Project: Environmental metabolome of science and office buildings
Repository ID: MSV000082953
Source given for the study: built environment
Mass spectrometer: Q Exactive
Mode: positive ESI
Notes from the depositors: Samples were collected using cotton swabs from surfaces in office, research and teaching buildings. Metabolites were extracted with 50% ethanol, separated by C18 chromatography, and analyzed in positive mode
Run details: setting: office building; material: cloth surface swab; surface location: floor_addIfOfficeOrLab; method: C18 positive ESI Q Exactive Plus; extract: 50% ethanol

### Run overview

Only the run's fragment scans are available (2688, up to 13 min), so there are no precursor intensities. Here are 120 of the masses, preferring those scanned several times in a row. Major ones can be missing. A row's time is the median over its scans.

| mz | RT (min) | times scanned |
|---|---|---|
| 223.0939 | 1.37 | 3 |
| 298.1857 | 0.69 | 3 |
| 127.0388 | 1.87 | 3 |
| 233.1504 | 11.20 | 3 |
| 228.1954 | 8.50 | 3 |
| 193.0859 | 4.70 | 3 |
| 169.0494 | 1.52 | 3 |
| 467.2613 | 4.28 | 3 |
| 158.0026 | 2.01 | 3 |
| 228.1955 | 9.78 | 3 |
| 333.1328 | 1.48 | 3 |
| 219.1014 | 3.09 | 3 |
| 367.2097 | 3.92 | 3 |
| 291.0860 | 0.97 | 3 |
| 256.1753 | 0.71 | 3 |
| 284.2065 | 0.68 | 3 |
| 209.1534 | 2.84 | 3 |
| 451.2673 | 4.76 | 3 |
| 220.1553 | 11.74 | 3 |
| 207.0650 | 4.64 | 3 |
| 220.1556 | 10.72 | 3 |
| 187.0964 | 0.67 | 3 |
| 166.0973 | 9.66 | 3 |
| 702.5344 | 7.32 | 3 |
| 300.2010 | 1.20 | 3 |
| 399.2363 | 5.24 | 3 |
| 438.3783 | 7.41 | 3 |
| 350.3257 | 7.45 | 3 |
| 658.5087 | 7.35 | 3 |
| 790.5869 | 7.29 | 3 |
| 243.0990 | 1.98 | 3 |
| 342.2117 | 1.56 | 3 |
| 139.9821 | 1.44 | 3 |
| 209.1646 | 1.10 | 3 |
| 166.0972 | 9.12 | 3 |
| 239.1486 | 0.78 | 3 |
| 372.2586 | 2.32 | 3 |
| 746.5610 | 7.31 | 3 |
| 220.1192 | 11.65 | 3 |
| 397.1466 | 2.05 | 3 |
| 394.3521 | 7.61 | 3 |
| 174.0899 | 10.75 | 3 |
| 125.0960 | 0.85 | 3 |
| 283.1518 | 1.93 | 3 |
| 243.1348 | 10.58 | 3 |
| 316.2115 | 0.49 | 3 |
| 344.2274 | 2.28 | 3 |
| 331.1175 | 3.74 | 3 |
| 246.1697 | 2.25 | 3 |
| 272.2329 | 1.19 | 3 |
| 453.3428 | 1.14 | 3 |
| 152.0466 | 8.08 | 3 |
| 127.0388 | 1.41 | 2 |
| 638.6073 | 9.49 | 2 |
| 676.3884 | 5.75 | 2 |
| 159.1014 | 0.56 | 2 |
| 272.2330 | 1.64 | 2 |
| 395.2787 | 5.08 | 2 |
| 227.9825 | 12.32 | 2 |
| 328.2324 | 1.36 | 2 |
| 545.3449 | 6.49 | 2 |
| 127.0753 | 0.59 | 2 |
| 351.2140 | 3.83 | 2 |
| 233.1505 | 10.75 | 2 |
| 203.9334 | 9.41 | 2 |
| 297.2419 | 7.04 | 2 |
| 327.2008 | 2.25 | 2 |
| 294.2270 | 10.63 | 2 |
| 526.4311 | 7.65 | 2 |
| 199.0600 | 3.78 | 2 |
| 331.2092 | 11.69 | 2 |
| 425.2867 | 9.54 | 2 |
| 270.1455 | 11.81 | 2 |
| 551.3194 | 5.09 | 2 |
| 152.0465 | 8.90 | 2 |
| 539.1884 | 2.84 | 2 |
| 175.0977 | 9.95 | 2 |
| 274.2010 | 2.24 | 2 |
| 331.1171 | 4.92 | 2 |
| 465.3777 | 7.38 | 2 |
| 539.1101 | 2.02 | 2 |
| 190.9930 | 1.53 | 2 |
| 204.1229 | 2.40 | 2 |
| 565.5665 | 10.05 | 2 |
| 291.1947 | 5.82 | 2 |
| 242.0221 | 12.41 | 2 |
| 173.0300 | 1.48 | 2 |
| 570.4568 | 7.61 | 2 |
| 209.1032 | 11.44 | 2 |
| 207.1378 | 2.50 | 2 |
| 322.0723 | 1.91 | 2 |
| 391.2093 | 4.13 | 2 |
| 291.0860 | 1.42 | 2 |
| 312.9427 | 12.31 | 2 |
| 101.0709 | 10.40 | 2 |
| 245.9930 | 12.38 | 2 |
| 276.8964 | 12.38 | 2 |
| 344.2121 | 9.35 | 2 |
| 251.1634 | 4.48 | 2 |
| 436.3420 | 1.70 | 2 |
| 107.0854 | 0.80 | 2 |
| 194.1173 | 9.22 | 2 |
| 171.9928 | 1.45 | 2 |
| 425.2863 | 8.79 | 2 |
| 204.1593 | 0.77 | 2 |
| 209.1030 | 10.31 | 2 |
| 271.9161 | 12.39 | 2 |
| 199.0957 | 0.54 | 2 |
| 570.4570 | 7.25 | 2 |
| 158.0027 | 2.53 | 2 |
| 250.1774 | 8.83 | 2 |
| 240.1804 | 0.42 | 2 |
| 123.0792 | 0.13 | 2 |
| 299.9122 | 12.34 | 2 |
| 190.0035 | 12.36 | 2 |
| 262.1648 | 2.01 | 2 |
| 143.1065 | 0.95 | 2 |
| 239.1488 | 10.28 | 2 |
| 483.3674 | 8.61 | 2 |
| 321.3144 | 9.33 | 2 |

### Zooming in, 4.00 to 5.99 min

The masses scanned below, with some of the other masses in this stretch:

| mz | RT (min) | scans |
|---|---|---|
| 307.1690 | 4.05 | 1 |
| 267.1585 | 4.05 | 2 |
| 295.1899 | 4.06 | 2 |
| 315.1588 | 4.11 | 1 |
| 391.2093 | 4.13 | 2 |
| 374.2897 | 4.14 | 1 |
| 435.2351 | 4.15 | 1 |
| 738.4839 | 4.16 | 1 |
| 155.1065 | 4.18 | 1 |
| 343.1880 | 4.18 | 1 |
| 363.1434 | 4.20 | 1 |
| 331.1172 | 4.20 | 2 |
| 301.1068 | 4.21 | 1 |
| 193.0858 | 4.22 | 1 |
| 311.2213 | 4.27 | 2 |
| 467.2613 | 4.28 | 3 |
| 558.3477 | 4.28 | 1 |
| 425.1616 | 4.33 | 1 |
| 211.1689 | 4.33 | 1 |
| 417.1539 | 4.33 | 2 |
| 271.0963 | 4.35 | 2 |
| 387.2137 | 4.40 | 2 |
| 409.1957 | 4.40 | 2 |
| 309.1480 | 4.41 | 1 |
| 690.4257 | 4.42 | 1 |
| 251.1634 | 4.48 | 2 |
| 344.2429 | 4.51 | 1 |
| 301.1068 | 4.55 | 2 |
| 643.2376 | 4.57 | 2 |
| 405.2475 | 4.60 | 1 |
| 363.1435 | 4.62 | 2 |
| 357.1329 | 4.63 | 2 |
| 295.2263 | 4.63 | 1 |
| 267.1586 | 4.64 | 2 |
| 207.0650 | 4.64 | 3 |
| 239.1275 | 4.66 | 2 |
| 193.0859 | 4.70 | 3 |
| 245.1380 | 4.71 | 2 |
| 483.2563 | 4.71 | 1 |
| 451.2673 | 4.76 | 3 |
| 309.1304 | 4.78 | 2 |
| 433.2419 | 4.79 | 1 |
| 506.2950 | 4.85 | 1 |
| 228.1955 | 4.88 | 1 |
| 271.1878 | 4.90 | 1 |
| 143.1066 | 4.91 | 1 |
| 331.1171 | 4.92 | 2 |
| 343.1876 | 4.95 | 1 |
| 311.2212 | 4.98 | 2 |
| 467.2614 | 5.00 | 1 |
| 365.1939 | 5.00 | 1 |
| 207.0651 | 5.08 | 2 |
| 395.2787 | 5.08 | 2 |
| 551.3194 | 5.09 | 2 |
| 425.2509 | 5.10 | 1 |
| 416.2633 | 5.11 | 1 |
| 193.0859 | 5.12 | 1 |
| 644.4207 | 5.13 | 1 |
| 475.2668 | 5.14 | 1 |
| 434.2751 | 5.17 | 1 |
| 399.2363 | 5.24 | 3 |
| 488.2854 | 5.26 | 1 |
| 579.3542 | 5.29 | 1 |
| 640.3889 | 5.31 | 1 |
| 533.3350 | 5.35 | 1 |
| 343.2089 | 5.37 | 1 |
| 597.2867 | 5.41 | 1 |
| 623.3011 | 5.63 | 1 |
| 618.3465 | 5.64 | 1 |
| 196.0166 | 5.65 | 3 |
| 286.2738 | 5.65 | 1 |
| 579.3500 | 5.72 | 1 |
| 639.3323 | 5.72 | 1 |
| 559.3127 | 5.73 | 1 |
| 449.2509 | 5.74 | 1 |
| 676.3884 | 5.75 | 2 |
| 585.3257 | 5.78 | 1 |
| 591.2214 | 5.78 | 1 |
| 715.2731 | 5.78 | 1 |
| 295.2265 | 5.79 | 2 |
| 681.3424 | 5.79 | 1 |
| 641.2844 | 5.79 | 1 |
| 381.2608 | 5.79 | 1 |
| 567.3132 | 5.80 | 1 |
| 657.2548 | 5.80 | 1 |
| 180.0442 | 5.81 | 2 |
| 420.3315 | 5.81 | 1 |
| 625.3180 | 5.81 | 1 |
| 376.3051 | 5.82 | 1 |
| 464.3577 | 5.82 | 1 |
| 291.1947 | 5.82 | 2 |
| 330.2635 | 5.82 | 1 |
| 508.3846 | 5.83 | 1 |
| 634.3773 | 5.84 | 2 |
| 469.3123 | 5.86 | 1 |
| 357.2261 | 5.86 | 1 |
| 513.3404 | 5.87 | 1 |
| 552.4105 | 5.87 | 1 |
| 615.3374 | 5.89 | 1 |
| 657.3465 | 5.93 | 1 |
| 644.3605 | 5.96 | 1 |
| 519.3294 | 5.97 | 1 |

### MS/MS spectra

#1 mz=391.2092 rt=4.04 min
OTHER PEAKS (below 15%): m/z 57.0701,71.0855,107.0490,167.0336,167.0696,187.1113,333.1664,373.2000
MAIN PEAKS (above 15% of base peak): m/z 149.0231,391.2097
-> Best ion formula, uncertain: C20H32NaO6+. Confidence 0.67.
Fragment ions:
  57.0701 C4H9+
  71.0855 C5H11+
  107.0490 C7H7O+
  149.0231 C8H5O3+
  167.0336 C8H7O4+
  167.0696 C9H11O3+
  187.1113 C13H15O+
  333.1664 C17H26NaO5+ (loss of C3H6O)
  391.2097 precursor

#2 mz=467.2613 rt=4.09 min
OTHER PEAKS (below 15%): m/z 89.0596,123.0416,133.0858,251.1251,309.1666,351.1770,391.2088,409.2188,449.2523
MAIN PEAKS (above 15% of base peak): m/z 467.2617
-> Ion C23H40NaO8+, likely [M+Na]+ of C23H40O8; structure open. Confidence 0.80.
Fragment ions:
  89.0596 C4H9O2+
  123.0416 C5H8NaO2+
  133.0858 C6H13O3+
  251.1251 C12H20NaO4+
  309.1666 C15H26NaO5+
  351.1770 C17H28NaO6+
  391.2088 C20H32NaO6+ (loss of C3H8O2)
  409.2188 C20H34NaO7+ (loss of C3H6O)
  467.2617 precursor

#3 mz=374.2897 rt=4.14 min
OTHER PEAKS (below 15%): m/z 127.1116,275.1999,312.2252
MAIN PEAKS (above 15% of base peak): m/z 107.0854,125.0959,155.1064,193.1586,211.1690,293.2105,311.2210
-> The ion is C20H40NO5+. A better scan would help confirm this. Confidence 0.91.
Fragment ions:
  107.0854 C8H11+
  125.0959 C8H13O+
  127.1116 C8H15O+
  155.1064 C9H15O2+
  193.1586 C13H21O+
  211.1690 C13H23O2+
  275.1999 C18H27O2+
  293.2105 C18H29O3+
  311.2210 C18H31O4+

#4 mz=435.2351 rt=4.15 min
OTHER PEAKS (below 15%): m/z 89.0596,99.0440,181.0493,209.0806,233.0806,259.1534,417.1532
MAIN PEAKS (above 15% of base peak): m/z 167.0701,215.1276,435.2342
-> Best ion formula, uncertain: C22H36NaO7+. Confidence 0.56.
Fragment ions:
  89.0596 C4H9O2+
  99.0440 C5H7O2+
  167.0701 C9H11O3+
  181.0493 C9H9O4+
  209.0806 C11H13O4+
  215.1276 C11H19O4+
  233.0806 C13H13O4+
  259.1534 C13H23O5+
  435.2342 precursor

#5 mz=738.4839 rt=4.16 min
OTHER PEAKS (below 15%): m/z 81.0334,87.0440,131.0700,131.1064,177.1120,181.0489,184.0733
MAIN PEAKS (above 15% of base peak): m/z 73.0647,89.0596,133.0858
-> Ion C33H72NO16+, likely [M+NH4]+ of C33H68O16; structure open. Confidence 0.75.
Fragment ions:
  73.0647 C4H9O+
  81.0334 C5H5O+
  87.0440 C4H7O2+
  89.0596 C4H9O2+
  131.0700 C6H11O3+
  131.1064 C7H15O2+
  133.0858 C6H13O3+
  177.1120 C8H17O4+
  181.0489 C9H9O4+
Possible structures for C33H68O16 [M+NH4]+ (probability):
  CCCOCCOCCOCCOCCOCCOCCOCCOCCOCCOCCOCCOCCOCCOCCOCCO (0.43)
  something else (0.57)

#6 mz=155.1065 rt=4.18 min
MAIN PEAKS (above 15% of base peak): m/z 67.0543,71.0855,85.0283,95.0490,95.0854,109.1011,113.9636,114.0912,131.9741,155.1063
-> Ion C9H15O2+, likely [M+H]+ of C9H14O2; structure open. Confidence 0.81.
Fragment ions:
  67.0543 C5H7+ (loss of C4H8O2)
  71.0855 C5H11+ (loss of C4H4O2)
  85.0283 C4H5O2+ (loss of C5H10)
  95.0490 C6H7O+ (loss of C3H8O)
  95.0854 C7H11+ (loss of C2H4O2)
  109.1011 C8H13+ (loss of CH2O2)
  155.1063 precursor
Possible structures for C9H14O2 [M+H]+ (probability):
  4-Oxo-2-nonenal, CCCCCC(=O)C=CC=O (0.09)
  5-pentyl-3H-furan-2-one, CCCCCC1=CCC(=O)O1 (0.09)
  2-propan-2-ylcyclohexane-1,4-dione, CC(C)C1CC(=O)CCC1=O (0.03)
  something else (0.79)

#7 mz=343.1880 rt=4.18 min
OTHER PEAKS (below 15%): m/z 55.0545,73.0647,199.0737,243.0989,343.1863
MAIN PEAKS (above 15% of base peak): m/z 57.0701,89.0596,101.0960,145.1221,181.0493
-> By mass alone: 145.1221 C8H17O2+, 101.0960 C6H13O+, 89.0596 C4H9O2+, 73.0647 C4H9O+, 57.0701 C4H9+, 55.0545 C4H7+. Tentative formulas, best first: C14H32O7P+ 0.10.

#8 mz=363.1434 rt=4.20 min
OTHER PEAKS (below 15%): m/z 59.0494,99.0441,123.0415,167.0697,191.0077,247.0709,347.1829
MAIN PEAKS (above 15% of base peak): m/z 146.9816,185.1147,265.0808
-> The ion is C19H23O7+. A better scan would help confirm this. Some main peaks are unassigned, so the spectrum may be mixed.

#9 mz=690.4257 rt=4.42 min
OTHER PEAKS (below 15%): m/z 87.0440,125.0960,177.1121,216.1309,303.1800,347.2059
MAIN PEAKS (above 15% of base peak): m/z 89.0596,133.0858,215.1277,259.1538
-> Ion C31H64NO15+, likely [M+NH4]+ of C31H60O15; structure open. Confidence 0.96.
Fragment ions:
  87.0440 C4H7O2+
  89.0596 C4H9O2+
  125.0960 C8H13O+
  133.0858 C6H13O3+
  177.1121 C8H17O4+
  215.1277 C11H19O4+
  259.1538 C13H23O5+
  303.1800 C15H27O6+
  347.2059 C17H31O7+
Possible structures for C31H60O15 [M+NH4]+ (probability):
  O=C(O)CCCCCCCC(=O)OCCOCCOCCOCCOCCOCCOCCOCCOCCOCCOCCO (in silico) (0.20)
  something else (0.80)

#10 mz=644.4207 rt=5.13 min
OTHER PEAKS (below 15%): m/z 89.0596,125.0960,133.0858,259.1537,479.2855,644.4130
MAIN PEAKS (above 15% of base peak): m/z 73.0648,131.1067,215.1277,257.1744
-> Tentative formulas, best first: C30H62NO13+ 0.88. The first would be C30H58O13 as [M+NH4]+. Assuming C30H62NO13+: fragments: 259.1537 C13H23O5+, 257.1744 C14H25O4+, 215.1277 C11H19O4+, 133.0858 C6H13O3+, 131.1067 C7H15O2+, 125.0960 C8H13O+, 89.0596 C4H9O2+, 73.0648 C4H9O+.

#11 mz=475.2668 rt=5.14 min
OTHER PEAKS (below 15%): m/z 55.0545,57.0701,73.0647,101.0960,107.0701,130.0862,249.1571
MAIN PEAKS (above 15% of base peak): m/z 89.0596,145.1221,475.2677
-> The ion is C20H44O10P+. Confidence 0.96. Likely class: Organic phosphoric acids and derivatives.
Fragment ions:
  57.0701 C4H9+
  89.0596 C4H9O2+
  101.0960 C6H13O+
  145.1221 C8H17O2+
  475.2677 precursor

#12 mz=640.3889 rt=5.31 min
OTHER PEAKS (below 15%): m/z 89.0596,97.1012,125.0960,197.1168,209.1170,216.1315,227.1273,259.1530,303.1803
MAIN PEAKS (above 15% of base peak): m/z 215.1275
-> Ion C30H58NO13+, likely [M+NH4]+ of C30H54O13; structure open. Confidence 0.92. Likely class: Carboxylic acids and derivatives.
Fragment ions:
  89.0596 C4H9O2+
  97.1012 C7H13+
  125.0960 C8H13O+
  197.1168 C11H17O3+
  209.1170 C12H17O3+
  215.1275 C11H19O4+
  227.1273 C12H19O4+
  259.1530 C13H23O5+
  303.1803 C15H27O6+

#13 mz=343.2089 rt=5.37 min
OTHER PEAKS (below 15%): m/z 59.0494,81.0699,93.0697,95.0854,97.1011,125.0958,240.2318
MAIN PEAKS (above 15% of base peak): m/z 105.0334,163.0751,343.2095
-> The ion is C16H32NaO6+. Another ion of the same compound would help confirm this. Confidence 0.95.
Fragment ions:
  59.0494 C3H7O+
  81.0699 C6H9+
  93.0697 C7H9+
  95.0854 C7H11+
  97.1011 C7H13+
  105.0334 C7H5O+
  125.0958 C8H13O+
  163.0751 C10H11O2+
  343.2095 precursor

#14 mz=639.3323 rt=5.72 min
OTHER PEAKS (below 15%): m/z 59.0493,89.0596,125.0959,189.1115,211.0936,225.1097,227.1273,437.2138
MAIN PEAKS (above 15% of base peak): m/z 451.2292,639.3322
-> Ion C31H52NaO12+, likely [M+Na]+ of C31H52O12; structure open. Another ion of the same compound would help confirm this. Confidence 0.75.
Fragment ions:
  59.0493 C3H7O+
  89.0596 C4H9O2+
  125.0959 C8H13O+
  189.1115 C9H17O4+
  211.0936 C9H16NaO4+
  225.1097 C10H18NaO4+
  227.1273 C12H19O4+
  437.2138 C21H34NaO8+
  451.2292 C22H36NaO8+
  639.3322 precursor

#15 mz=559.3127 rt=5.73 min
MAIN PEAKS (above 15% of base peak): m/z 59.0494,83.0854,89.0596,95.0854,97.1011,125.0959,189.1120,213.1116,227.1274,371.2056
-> By mass alone: 125.0959 C8H13O+, 97.1011 C7H13+, 95.0854 C7H11+, 89.0596 C4H9O2+, 83.0854 C6H11+, 59.0494 C3H7O+.

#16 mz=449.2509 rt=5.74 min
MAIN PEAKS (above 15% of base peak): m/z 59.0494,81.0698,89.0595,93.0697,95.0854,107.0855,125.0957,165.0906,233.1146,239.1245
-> By mass alone: 125.0957 C8H13O+, 107.0855 C8H11+, 95.0854 C7H11+, 93.0697 C7H9+, 89.0595 C4H9O2+, 81.0698 C6H9+, 59.0494 C3H7O+. Tentative formulas, best first: C23H38NaO7+ 0.15.

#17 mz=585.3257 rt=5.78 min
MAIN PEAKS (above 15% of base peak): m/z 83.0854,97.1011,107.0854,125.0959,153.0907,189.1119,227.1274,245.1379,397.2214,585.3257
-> Best ion formula, uncertain: C30H49O11+. Confidence 0.88.
Fragment ions:
  83.0854 C6H11+
  97.1011 C7H13+
  107.0854 C8H11+
  125.0959 C8H13O+
  153.0907 C9H13O2+
  189.1119 C9H17O4+
  227.1274 C12H19O4+
  245.1379 C12H21O5+
  397.2214 C21H33O7+
  585.3257 precursor

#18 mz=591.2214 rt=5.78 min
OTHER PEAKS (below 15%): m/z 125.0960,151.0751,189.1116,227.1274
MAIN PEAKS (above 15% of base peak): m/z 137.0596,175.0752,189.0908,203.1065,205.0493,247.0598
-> Tentative formulas, best first: C33H35O10+ 0.81. The first would be C33H34O10 as [M+H]+. Assuming C33H35O10+: peaks explained: 247.0598 C13H11O5+, 227.1274 C12H19O4+, 205.0493 C11H9O4+, 203.1065 C13H15O2+, 189.1116 C9H17O4+, 189.0908 C12H13O2+, 175.0752 C11H11O2+, 151.0751 C9H11O2+, 137.0596 C8H9O2+, 125.0960 C8H13O+.

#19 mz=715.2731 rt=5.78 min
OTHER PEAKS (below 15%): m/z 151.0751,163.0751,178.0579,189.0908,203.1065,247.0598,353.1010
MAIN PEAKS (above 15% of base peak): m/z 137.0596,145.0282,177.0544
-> Best ion formula, uncertain: C40H43O12+. Confidence 0.88. Likely class: Dibenzylbutane lignans.
Fragment ions:
  137.0596 C8H9O2+
  145.0282 C9H5O2+
  151.0751 C9H11O2+
  163.0751 C10H11O2+
  177.0544 C10H9O3+
  189.0908 C12H13O2+
  203.1065 C13H15O2+

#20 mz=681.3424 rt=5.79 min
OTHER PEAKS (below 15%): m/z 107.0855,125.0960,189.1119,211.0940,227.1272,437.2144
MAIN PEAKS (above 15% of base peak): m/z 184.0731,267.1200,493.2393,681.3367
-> By mass alone: 125.0960 C8H13O+, 107.0855 C8H11+. Tentative formulas, best first: C37H54NaO8S+ 0.29.

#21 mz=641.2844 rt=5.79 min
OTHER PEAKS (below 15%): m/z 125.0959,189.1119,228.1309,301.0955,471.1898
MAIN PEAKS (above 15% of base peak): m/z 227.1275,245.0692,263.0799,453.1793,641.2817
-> By mass alone: 125.0959 C8H13O+. Tentative formulas, best first: C29H45N4O10S+ 0.10.

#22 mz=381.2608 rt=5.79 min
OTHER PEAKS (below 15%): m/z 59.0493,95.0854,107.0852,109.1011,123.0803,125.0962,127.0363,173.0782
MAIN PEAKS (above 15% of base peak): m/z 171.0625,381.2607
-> Best ion formula, uncertain: C20H38NaO5+. Confidence 0.69.
Fragment ions:
  59.0493 C3H7O+
  95.0854 C7H11+
  107.0852 C8H11+
  125.0962 C8H13O+
  171.0625 C6H12NaO4+
  173.0782 C6H14NaO4+
  381.2607 precursor

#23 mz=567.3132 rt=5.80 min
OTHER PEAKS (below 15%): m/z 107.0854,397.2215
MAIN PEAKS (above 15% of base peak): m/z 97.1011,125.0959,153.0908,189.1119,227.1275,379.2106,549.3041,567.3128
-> Best ion formula, uncertain: C28H48NaO10+. Another ion of the same compound would help confirm this. Confidence 0.74.
Fragment ions:
  97.1011 C7H13+
  107.0854 C8H11+
  125.0959 C8H13O+
  153.0908 C9H13O2+
  189.1119 C9H17O4+
  227.1275 C12H19O4+
  379.2106 C21H31O6+
  397.2215 C21H33O7+
  549.3041 C28H46NaO9+ (loss of H2O)
  567.3128 precursor

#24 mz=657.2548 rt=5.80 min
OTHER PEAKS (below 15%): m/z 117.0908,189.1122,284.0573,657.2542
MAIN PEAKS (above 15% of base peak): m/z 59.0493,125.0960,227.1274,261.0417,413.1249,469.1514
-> By mass alone: 125.0960 C8H13O+, 117.0908 C6H13O2+, 59.0493 C3H7O+. Tentative formulas, best first: C35H37N4O9+ 0.10.

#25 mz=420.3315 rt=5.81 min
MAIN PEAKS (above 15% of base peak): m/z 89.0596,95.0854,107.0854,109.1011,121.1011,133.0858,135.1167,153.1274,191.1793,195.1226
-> Ion C22H46NO6+, likely [M+NH4]+ of C22H42O6; structure open. Confidence 0.91.
Fragment ions:
  95.0854 C7H11+
  107.0854 C8H11+
  109.1011 C8H13+
  121.1011 C9H13+
  135.1167 C10H15+
  153.1274 C10H17O+
  191.1793 C14H23+
  195.1226 C8H19O5+

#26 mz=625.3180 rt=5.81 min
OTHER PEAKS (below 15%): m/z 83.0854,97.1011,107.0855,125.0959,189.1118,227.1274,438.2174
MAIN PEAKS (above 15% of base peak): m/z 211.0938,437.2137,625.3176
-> Best ion formula, uncertain: C30H50NaO12+.
Fragment ions:
  83.0854 C6H11+
  97.1011 C7H13+
  107.0855 C8H11+
  125.0959 C8H13O+
  189.1118 C9H17O4+
  211.0938 C9H16NaO4+
  227.1274 C12H19O4+
  437.2137 C21H34NaO8+
  625.3176 precursor

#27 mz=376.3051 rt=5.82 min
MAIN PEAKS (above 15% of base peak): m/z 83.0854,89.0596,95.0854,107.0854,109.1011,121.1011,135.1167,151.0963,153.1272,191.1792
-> Ion C20H42NO5+, likely [M+NH4]+ of C20H38O5; structure open. Confidence 0.88.
Fragment ions:
  83.0854 C6H11+
  95.0854 C7H11+
  107.0854 C8H11+
  109.1011 C8H13+
  121.1011 C9H13+
  135.1167 C10H15+
  151.0963 C6H15O4+
  153.1272 C10H17O+
  191.1792 C14H23+

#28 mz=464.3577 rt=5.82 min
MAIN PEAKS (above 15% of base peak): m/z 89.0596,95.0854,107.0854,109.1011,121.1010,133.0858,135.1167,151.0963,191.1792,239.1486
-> Best ion formula, uncertain: C24H50NO7+. Another ion of the same compound would help confirm this. Confidence 0.65.
Fragment ions:
  95.0854 C7H11+
  107.0854 C8H11+
  109.1011 C8H13+
  121.1010 C9H13+
  135.1167 C10H15+
  151.0963 C6H15O4+
  191.1792 C14H23+
  239.1486 C10H23O6+

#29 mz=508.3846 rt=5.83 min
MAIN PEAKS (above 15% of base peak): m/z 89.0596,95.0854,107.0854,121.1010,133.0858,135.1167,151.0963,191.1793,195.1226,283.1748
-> Ion C26H54NO8+, likely [M+NH4]+ of C26H50O8; structure open. Confidence 0.76.
Fragment ions:
  89.0596 C4H9O2+
  95.0854 C7H11+
  107.0854 C8H11+
  121.1010 C9H13+
  133.0858 C6H13O3+
  135.1167 C10H15+
  151.0963 C6H15O4+
  191.1793 C14H23+
  195.1226 C8H19O5+
  283.1748 C12H27O7+

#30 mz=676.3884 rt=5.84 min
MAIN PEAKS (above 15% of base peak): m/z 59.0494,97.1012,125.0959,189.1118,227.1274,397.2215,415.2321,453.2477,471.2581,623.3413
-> By mass alone: 125.0959 C8H13O+, 97.1012 C7H13+, 59.0494 C3H7O+. Tentative formulas, best first: C33H58NO13+ 0.36.

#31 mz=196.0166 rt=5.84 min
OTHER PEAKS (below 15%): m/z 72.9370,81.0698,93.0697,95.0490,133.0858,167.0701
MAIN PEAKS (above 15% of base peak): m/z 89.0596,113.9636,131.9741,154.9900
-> Reads as iron adduct ion (FeC6H10N3O+). Confidence 0.60.

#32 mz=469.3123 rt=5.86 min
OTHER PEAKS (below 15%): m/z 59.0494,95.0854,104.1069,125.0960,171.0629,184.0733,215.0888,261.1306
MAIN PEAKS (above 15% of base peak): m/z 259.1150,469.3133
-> By mass alone: 125.0960 C8H13O+, 104.1069 C5H14NO+, 95.0854 C7H11+, 59.0494 C3H7O+.

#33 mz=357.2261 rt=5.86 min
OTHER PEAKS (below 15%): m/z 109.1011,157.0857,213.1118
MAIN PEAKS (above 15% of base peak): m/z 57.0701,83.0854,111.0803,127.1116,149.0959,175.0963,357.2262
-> Best ion formula, uncertain: C19H33O6+. Confidence 0.69.
Fragment ions:
  57.0701 C4H9+
  83.0854 C6H11+
  109.1011 C8H13+
  111.0803 C7H11O+
  127.1116 C8H15O+
  149.0959 C10H13O+
  157.0857 C8H13O3+
  175.0963 C8H15O4+
  213.1118 C11H17O4+
  357.2262 precursor

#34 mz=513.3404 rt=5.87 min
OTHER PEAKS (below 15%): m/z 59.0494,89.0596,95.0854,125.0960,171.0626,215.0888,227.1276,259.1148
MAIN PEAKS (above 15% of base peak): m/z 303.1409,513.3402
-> Elutes with scan 29, and the two masses fit one molecule, C26H50O8, as [M+NH4]+ there and [M+Na]+ here. That would make the ion C26H50NaO8+.
Fragment ions:
  59.0494 C3H7O+
  89.0596 C4H9O2+
  95.0854 C7H11+
  125.0960 C8H13O+
  171.0626 C6H12NaO4+
  215.0888 C8H16NaO5+
  227.1276 C12H19O4+
  259.1148 C10H20NaO6+
  303.1409 C12H24NaO7+
  513.3402 precursor

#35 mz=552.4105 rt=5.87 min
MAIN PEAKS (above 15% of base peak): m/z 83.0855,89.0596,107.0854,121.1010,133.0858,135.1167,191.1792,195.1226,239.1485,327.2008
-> Best ion formula, uncertain: C28H58NO9+. Confidence 0.64.
Fragment ions:
  83.0855 C6H11+
  89.0596 C4H9O2+
  107.0854 C8H11+
  121.1010 C9H13+
  133.0858 C6H13O3+
  135.1167 C10H15+
  191.1792 C14H23+
  195.1226 C8H19O5+
  239.1485 C10H23O6+
  327.2008 C14H31O8+

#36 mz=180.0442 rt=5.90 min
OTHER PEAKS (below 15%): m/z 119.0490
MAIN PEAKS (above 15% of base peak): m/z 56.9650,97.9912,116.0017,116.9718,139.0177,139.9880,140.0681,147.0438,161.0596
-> Not annotated.

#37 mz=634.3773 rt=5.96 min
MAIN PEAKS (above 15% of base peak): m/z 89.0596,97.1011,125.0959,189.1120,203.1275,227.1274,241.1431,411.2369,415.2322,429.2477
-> Best ion formula, uncertain: C31H56NO12+.
Fragment ions:
  89.0596 C4H9O2+
  97.1011 C7H13+
  125.0959 C8H13O+
  189.1120 C9H17O4+
  203.1275 C10H19O4+
  227.1274 C12H19O4+
  241.1431 C13H21O4+
  411.2369 C22H35O7+
  415.2322 C21H35O8+
  429.2477 C22H37O8+

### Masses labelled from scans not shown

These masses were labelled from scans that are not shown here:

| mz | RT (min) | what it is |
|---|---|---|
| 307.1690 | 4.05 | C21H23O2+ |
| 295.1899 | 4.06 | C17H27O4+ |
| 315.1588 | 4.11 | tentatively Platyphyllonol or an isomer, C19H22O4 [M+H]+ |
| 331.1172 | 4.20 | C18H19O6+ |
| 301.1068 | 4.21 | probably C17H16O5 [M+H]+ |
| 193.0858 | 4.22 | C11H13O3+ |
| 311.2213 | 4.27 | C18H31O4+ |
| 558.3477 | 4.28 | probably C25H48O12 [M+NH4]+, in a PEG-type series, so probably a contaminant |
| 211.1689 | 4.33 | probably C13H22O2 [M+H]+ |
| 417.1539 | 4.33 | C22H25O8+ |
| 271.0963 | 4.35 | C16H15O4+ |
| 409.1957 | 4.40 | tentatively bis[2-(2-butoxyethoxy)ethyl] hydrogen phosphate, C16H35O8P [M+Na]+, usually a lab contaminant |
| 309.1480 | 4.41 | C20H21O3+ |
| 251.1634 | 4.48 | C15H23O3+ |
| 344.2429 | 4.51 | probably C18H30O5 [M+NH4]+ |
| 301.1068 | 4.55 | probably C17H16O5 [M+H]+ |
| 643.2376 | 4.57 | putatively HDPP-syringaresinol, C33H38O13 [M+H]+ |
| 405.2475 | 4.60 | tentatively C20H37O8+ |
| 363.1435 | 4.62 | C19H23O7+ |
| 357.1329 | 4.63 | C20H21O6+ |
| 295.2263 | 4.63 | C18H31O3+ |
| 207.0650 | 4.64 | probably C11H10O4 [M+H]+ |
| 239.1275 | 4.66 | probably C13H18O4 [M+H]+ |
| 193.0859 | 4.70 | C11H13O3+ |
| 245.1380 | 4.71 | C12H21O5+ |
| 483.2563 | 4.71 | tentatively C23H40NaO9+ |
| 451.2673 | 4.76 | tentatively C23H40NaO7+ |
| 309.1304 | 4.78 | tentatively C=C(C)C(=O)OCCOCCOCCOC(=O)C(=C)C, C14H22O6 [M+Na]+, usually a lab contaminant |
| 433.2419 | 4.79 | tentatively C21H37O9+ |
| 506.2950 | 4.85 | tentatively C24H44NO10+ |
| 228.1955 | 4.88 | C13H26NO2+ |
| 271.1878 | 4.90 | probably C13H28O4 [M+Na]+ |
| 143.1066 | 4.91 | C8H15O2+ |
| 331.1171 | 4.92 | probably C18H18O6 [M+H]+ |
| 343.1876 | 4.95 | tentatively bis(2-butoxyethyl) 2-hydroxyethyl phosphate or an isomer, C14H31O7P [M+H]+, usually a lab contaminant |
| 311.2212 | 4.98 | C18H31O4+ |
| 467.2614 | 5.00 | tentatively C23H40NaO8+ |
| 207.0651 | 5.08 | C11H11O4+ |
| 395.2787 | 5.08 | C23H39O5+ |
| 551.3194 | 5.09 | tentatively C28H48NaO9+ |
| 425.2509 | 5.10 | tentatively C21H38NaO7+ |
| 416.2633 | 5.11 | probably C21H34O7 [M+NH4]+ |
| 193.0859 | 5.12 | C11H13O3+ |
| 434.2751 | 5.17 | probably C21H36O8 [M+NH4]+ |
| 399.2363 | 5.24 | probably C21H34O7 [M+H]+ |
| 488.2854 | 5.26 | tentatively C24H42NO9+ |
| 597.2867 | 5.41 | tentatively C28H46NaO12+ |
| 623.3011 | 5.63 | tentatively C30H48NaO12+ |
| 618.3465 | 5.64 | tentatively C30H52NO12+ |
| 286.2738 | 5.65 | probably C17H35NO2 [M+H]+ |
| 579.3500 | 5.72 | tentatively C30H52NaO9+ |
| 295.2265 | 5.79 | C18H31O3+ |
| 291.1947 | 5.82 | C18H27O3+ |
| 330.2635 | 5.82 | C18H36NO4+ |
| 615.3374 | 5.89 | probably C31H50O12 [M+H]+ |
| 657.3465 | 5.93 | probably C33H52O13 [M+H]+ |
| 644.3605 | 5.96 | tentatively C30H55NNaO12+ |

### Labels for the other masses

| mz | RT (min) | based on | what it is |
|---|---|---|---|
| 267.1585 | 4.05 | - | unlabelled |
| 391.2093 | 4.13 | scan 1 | tentatively C20H32NaO6+ |
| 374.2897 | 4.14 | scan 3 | probably C20H40NO5+ |
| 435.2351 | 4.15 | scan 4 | tentatively C22H36NaO7+ |
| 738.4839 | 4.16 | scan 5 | probably C33H68O16 [M+NH4]+, in a PEG-type series, so probably a contaminant |
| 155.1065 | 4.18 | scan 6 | probably C9H14O2 [M+H]+ |
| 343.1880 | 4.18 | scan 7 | unlabelled |
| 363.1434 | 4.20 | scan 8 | probably C19H23O7+ (the spectrum may be mixed) |
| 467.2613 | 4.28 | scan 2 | probably C23H40O8 [M+Na]+ |
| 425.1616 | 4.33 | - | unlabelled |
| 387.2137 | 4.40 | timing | probably [M+H]+ of the molecule that gives 409.1957 (C16H35O8P), usually a lab contaminant |
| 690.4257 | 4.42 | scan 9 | probably C31H60O15 [M+NH4]+, in a PEG-type series, so probably a contaminant |
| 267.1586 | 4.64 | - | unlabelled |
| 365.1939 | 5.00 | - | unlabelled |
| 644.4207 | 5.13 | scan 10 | unlabelled |
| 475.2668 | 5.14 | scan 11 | C20H44O10P+ |
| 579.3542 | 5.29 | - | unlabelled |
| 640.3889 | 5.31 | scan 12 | probably C30H54O13 [M+NH4]+ |
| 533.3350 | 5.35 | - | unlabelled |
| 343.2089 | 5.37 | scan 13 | probably C16H32NaO6+ |
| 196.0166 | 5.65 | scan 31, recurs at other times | probably an iron adduct ion (perhaps background, or a peak's tail) |
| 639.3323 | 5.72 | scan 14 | probably C31H52O12 [M+Na]+ |
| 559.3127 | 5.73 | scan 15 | unlabelled |
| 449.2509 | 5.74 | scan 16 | unlabelled |
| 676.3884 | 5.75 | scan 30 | unlabelled |
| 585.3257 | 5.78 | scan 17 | tentatively C30H49O11+ |
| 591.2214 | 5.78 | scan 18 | unlabelled |
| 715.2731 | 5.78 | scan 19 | tentatively C40H43O12+ |
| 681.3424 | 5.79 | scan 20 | unlabelled |
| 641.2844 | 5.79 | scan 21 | unlabelled |
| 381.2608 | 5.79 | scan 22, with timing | probably [M+Na]+ of the molecule that gives 376.3051 (C20H38O5), in a PEG-type series, so probably a contaminant |
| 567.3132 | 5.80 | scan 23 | tentatively C28H48NaO10+ |
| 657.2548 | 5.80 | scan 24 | unlabelled |
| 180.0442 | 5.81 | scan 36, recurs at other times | unlabelled (perhaps background, or a peak's tail) |
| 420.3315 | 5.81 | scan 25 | probably C22H42O6 [M+NH4]+, in a PEG-type series, so probably a contaminant |
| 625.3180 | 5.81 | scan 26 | tentatively C30H50NaO12+ |
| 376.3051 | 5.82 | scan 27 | probably C20H38O5 [M+NH4]+, in a PEG-type series, so probably a contaminant |
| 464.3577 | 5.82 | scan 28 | tentatively C24H50NO7+, in a PEG-type series, so probably a contaminant |
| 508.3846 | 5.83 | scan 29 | probably C26H50O8 [M+NH4]+, in a PEG-type series, so probably a contaminant |
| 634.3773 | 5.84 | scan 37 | tentatively C31H56NO12+ |
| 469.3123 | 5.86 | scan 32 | unlabelled |
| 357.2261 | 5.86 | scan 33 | tentatively C19H33O6+ |
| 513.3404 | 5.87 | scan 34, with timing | probably [M+Na]+ of the molecule that gives 508.3846 (C26H50O8), in a PEG-type series, so probably a contaminant |
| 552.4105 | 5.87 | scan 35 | tentatively C28H58NO9+, in a PEG-type series, so probably a contaminant |
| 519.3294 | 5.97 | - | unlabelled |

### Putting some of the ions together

- At 4.40 min, 2 masses probably come from one molecule, tentatively bis[2-(2-butoxyethoxy)ethyl] hydrogen phosphate (C16H35O8P), usually a lab contaminant: 409.1957 [M+Na]+ and 387.2137 [M+H]+.
- At 5.82 min, 2 masses probably come from one molecule, C20H38O5, in a PEG-type series, so probably a contaminant: 376.3051 [M+NH4]+ and 381.2608 [M+Na]+.
- At 5.83 min, 2 masses probably come from one molecule, C26H50O8, in a PEG-type series, so probably a contaminant: 508.3846 [M+NH4]+ and 513.3404 [M+Na]+.